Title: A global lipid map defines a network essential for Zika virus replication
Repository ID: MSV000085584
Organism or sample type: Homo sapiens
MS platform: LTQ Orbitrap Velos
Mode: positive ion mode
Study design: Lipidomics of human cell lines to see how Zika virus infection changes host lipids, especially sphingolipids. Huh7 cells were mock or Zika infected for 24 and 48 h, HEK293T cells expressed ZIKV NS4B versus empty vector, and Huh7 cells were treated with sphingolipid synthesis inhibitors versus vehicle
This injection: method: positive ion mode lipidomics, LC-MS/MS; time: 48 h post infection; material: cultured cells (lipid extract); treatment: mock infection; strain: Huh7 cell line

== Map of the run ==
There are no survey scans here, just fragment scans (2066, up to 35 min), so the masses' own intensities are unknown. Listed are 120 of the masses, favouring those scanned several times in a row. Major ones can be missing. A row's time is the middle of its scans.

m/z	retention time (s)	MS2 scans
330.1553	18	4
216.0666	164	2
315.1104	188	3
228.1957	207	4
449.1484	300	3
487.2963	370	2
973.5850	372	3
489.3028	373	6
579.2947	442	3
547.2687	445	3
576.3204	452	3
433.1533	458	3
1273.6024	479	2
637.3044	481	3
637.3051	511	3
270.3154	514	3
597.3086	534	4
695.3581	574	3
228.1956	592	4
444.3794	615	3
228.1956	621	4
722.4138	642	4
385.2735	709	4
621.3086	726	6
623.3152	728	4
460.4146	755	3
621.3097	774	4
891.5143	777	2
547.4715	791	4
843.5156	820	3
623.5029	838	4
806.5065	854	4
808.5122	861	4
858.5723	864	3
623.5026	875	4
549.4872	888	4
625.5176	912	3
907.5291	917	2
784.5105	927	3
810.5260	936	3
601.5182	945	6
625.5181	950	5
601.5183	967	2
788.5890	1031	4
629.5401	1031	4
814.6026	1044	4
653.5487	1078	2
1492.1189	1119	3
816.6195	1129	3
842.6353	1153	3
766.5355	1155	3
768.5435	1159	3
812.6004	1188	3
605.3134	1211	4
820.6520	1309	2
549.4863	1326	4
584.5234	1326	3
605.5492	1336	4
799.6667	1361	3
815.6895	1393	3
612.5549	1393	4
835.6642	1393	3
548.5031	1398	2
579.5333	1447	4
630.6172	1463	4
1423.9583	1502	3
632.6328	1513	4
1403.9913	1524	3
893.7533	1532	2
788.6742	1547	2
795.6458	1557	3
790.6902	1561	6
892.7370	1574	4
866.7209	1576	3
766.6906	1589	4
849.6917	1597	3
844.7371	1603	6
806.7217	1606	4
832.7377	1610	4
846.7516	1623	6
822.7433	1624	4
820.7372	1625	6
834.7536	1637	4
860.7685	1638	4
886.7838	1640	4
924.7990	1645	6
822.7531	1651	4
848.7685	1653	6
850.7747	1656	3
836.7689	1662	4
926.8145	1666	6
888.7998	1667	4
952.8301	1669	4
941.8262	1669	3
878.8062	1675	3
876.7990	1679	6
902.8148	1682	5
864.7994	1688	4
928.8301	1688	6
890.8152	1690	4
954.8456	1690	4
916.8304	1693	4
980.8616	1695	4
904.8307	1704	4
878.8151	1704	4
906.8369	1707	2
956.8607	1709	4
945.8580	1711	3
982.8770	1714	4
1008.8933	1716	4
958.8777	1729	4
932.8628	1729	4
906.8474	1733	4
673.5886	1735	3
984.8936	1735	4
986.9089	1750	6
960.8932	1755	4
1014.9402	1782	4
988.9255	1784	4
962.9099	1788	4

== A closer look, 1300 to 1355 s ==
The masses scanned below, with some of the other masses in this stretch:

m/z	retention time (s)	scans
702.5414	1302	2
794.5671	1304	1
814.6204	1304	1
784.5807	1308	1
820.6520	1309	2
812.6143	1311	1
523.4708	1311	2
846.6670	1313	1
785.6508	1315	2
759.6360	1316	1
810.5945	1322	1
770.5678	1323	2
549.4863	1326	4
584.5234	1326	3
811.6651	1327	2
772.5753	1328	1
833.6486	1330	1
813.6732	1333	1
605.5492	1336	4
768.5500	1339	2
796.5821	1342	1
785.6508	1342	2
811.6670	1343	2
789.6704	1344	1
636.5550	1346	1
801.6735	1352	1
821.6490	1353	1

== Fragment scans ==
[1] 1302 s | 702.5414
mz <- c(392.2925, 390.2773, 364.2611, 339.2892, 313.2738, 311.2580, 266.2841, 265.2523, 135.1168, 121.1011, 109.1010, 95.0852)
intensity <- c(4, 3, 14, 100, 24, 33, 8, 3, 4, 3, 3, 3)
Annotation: Likely formula C39H76NO7P ([M+H]+, ion C39H77NO7P+). (p = 0.99). Likely class: Glycerophospholipids.
Annotated peaks: 266.2841: C18H36N+ | 311.2580: C19H35O3+ | 313.2738: C19H37O3+ | 339.2892: C21H39O3+ | 364.2611: C18H39NO4P+ | 392.2925: C20H43NO4P+

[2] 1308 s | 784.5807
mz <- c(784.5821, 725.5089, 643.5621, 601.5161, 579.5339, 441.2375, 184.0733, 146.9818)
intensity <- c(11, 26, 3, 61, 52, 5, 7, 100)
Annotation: Best ion formula, uncertain: C42H84NNaO8P+. (p = 0.63). Likely class: Glycerophospholipids.
Annotated peaks: 146.9818: C2H5NaO4P+ | 441.2375: C21H39NaO6P+ | 725.5089: C39H75NaO8P+ loss of C3H9N | 784.5821: C42H84NNaO8P+ (precursor)

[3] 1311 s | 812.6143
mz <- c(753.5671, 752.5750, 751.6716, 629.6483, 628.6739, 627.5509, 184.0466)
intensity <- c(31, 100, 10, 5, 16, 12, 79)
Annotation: The ion is C46H87NO8P+. A better scan would help confirm this.

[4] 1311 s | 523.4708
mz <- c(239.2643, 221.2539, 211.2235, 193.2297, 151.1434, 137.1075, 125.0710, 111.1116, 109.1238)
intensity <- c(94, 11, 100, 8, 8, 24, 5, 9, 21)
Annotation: The ion is C33H63O4+. A better scan would help confirm this.

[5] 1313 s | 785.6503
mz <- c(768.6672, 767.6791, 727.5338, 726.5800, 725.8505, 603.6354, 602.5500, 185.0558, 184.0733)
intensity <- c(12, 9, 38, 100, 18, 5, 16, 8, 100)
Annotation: Likely formula C45H89N2O6P ([M+H]+, ion C45H90N2O6P+). (p = 0.94).
Annotated peaks: 184.0733: C5H15NO4P+ | 602.5500: C39H72NO3+ | 726.5800: C42H81NO6P+ loss of C3H9N

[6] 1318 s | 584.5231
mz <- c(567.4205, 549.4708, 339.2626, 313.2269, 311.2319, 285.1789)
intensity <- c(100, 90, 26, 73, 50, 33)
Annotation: Best ion formula, uncertain: C35H70NO5+. Some main peaks are unassigned, so the spectrum may be mixed.

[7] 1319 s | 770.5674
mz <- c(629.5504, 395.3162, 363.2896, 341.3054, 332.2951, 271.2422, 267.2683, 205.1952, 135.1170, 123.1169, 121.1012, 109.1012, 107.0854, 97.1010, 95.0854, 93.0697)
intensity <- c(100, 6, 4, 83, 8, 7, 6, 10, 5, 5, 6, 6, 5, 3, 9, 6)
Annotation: [M+H]+ of PE 38:3, C43H80NO8P (rule-based lipid annotation).
Annotated peaks: 93.0697: C7H9+ | 95.0854: C7H11+ | 107.0854: C8H11+ | 109.1012: C8H13+ | 121.1012: C9H13+ | 123.1169: C9H15+ | 135.1170: C10H15+ | 205.1952: C15H25+ | 267.2683: C18H35O+ | 271.2422: C20H31+ | 332.2951: C22H38NO+ | 341.3054: C21H41O3+ | 395.3162: C24H43O4+ | 629.5504: C41H73O4+

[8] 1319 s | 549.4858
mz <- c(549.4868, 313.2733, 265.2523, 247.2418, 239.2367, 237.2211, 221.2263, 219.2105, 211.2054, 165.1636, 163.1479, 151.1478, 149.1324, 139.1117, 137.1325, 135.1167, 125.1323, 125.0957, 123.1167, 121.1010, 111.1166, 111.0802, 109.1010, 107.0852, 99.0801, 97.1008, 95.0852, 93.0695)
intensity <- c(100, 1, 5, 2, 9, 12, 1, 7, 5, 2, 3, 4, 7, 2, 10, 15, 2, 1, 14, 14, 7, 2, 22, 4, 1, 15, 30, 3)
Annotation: Likely formula C35H66O5 ([M+H-H2O]+, ion C35H65O4+). (p = 0.92). Likely class: Glycerolipids.
Annotated peaks: 93.0695: C7H9+ | 95.0852: C7H11+ | 97.1008: C7H13+ | 99.0801: C6H11O+ | 107.0852: C8H11+ | 109.1010: C8H13+ | 111.0802: C7H11O+ | 111.1166: C8H15+ | 121.1010: C9H13+ | 123.1167: C9H15+ | 125.0957: C8H13O+ | 125.1323: C9H17+ | 135.1167: C10H15+ | 137.1325: C10H17+ | 139.1117: C9H15O+ | 149.1324: C11H17+ | 151.1478: C11H19+ | 163.1479: C12H19+ | 165.1636: C12H21+ | 211.2054: C14H27O+ | 219.2105: C16H27+ | 221.2263: C16H29+ | 237.2211: C16H29O+ | 239.2367: C16H31O+ | 247.2418: C18H31+ | 265.2523: C18H33O+ | 313.2733: C19H37O3+ | 549.4868: C35H65O4+ (precursor)

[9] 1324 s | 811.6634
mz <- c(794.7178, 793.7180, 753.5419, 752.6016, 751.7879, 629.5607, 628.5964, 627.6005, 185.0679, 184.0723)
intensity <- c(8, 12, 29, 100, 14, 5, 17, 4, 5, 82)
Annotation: [M+H]+ of SM 42:3;O2, C47H91N2O6P (rule-based lipid annotation). Sum composition; the individual chains are not resolved.
Annotated peaks: 184.0723: C5H15NO4P+ | 185.0679: C4H14N2O4P+

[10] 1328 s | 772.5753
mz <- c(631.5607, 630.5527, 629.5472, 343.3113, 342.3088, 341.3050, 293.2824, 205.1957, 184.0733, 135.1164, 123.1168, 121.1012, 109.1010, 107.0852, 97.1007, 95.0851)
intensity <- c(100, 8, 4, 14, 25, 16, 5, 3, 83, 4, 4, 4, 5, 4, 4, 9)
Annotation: Best ion formula, uncertain: C43H81NO8P+. The selected precursor is its M+2 isotope peak.

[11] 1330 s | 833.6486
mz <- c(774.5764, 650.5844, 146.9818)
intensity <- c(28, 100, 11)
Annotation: Comes out with scan 9, and together they fit one molecule, C47H91N2O6P, as [M+H]+ there and [M+Na]+ here. Likely the lipid SM 42:3;O2 (C47H91N2O6P, [M+Na]+). (p = 0.82).
Annotated peaks: 146.9818: C2H5NaO4P+ | 774.5764: C44H82NNaO6P+ loss of C3H9N

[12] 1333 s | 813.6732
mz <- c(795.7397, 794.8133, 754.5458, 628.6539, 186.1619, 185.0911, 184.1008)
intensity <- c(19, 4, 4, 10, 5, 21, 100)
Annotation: Tentatively the lipid SM 42:3;O2 (C47H91N2O6P, [M+H]+). The selected precursor is its M+2 isotope peak. (p = 0.57)

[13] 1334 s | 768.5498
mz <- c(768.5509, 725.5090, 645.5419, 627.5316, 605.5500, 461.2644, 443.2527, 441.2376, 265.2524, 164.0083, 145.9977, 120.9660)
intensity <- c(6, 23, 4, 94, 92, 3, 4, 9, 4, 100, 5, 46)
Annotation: [M+Na]+ of PE 36:1, C41H80NO8P. (p = 0.97).
Annotated peaks: 145.9977: C2H6NNaO3P+ | 164.0083: C2H8NNaO4P+ | 441.2376: C21H39NaO6P+ | 627.5316: C39H72NaO4+ | 725.5090: C39H75NaO8P+ loss of C2H5N | 768.5509: C41H80NNaO8P+ (precursor)

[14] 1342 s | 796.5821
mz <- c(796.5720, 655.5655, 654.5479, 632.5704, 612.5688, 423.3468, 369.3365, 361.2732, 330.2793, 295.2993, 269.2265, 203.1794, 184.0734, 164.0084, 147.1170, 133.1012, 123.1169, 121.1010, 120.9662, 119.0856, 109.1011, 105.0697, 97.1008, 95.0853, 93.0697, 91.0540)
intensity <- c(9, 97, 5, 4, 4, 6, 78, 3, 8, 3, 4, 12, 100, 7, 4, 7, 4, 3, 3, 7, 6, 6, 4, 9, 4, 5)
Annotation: The ion is C45H83NO8P+. (p = 1.00). Likely class: Glycerophospholipids.
Annotated peaks: 91.0540: C7H7+ | 95.0853: C7H11+ | 105.0697: C8H9+ | 109.1011: C8H13+ | 119.0856: C9H11+ | 133.1012: C10H13+ | 184.0734: C5H15NO4P+ | 203.1794: C15H23+ | 269.2265: C20H29+ | 330.2793: C22H36NO+ | 369.3365: C23H45O3+ | 423.3468: C26H47O4+ | 654.5479: C42H72NO4+ | 655.5655: C43H75O4+

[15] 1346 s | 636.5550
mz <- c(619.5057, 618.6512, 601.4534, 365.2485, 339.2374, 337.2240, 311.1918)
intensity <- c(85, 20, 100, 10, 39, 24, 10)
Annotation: Best ion formula, uncertain: C39H74NO5+. A better scan would help confirm this. Some main peaks are unassigned, so the spectrum may be mixed.

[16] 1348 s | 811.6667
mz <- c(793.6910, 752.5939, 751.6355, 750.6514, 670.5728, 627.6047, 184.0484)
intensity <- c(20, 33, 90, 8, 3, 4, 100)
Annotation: Best ion formula, uncertain: C47H92N2O6P+. A better scan would help confirm this. (p = 0.80).
Annotated peaks: 750.6514: C46H89NO4P+ loss of CH3NO2 | 751.6355: C46H88O5P+ loss of CH4N2O | 752.5939: C44H83NO6P+ loss of C3H9N

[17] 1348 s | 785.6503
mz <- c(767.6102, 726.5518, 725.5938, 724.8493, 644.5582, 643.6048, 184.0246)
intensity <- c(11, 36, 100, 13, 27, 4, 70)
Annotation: Best ion formula, uncertain: C45H90N2O6P+.

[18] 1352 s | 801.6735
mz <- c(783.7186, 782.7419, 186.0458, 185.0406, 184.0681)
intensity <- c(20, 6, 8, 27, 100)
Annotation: Best ion formula, uncertain: C46H92N2O6P+. The selected precursor is its M+2 isotope peak.

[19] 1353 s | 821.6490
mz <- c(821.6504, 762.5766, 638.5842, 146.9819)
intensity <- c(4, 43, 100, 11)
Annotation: Likely formula C46H91N2O6P ([M+Na]+, ion C46H91N2NaO6P+). (p = 0.99). Likely class: Sphingolipids.
Annotated peaks: 146.9819: C2H5NaO4P+ | 762.5766: C43H82NNaO6P+ loss of C3H9N | 821.6504: C46H91N2NaO6P+ (precursor)

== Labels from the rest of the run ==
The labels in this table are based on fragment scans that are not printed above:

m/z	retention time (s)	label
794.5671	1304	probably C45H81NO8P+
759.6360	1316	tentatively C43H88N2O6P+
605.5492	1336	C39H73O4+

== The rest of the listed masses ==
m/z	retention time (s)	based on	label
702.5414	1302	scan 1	probably C39H76NO7P [M+H]+
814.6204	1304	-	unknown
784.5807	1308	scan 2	tentatively C42H84NNaO8P+
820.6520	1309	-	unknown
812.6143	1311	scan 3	probably C46H87NO8P+
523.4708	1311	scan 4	probably C33H63O4+
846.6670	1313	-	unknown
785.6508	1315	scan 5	probably C45H89N2O6P [M+H]+
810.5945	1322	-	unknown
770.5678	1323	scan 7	PE 38:3, C43H80NO8P [M+H]+
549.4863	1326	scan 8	probably C35H66O5 [M+H-H2O]+
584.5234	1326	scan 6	tentatively C35H70NO5+ (the spectrum may be mixed)
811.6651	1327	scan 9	SM 42:3;O2, C47H91N2O6P [M+H]+
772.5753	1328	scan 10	perhaps an isotope peak of C43H81NO8P+
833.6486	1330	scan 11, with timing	probably [M+Na]+ of the molecule that gives 811.6651 (SM 42:3;O2)
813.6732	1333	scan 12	perhaps an isotope peak of C47H92N2O6P+
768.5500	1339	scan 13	PE 36:1, C41H80NO8P [M+Na]+
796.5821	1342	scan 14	C45H83NO8P+
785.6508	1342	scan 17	tentatively C45H90N2O6P+
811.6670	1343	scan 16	tentatively C47H92N2O6P+
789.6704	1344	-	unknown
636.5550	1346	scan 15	tentatively C39H74NO5+ (the spectrum may be mixed)
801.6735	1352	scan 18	perhaps an isotope peak of C46H92N2O6P+
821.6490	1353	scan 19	probably C46H91N2O6P [M+Na]+

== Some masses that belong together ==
- At 1327 s, 2 masses probably come from one molecule, SM 42:3;O2 (C47H91N2O6P): 811.6651 [M+H]+ and 833.6486 [M+Na]+.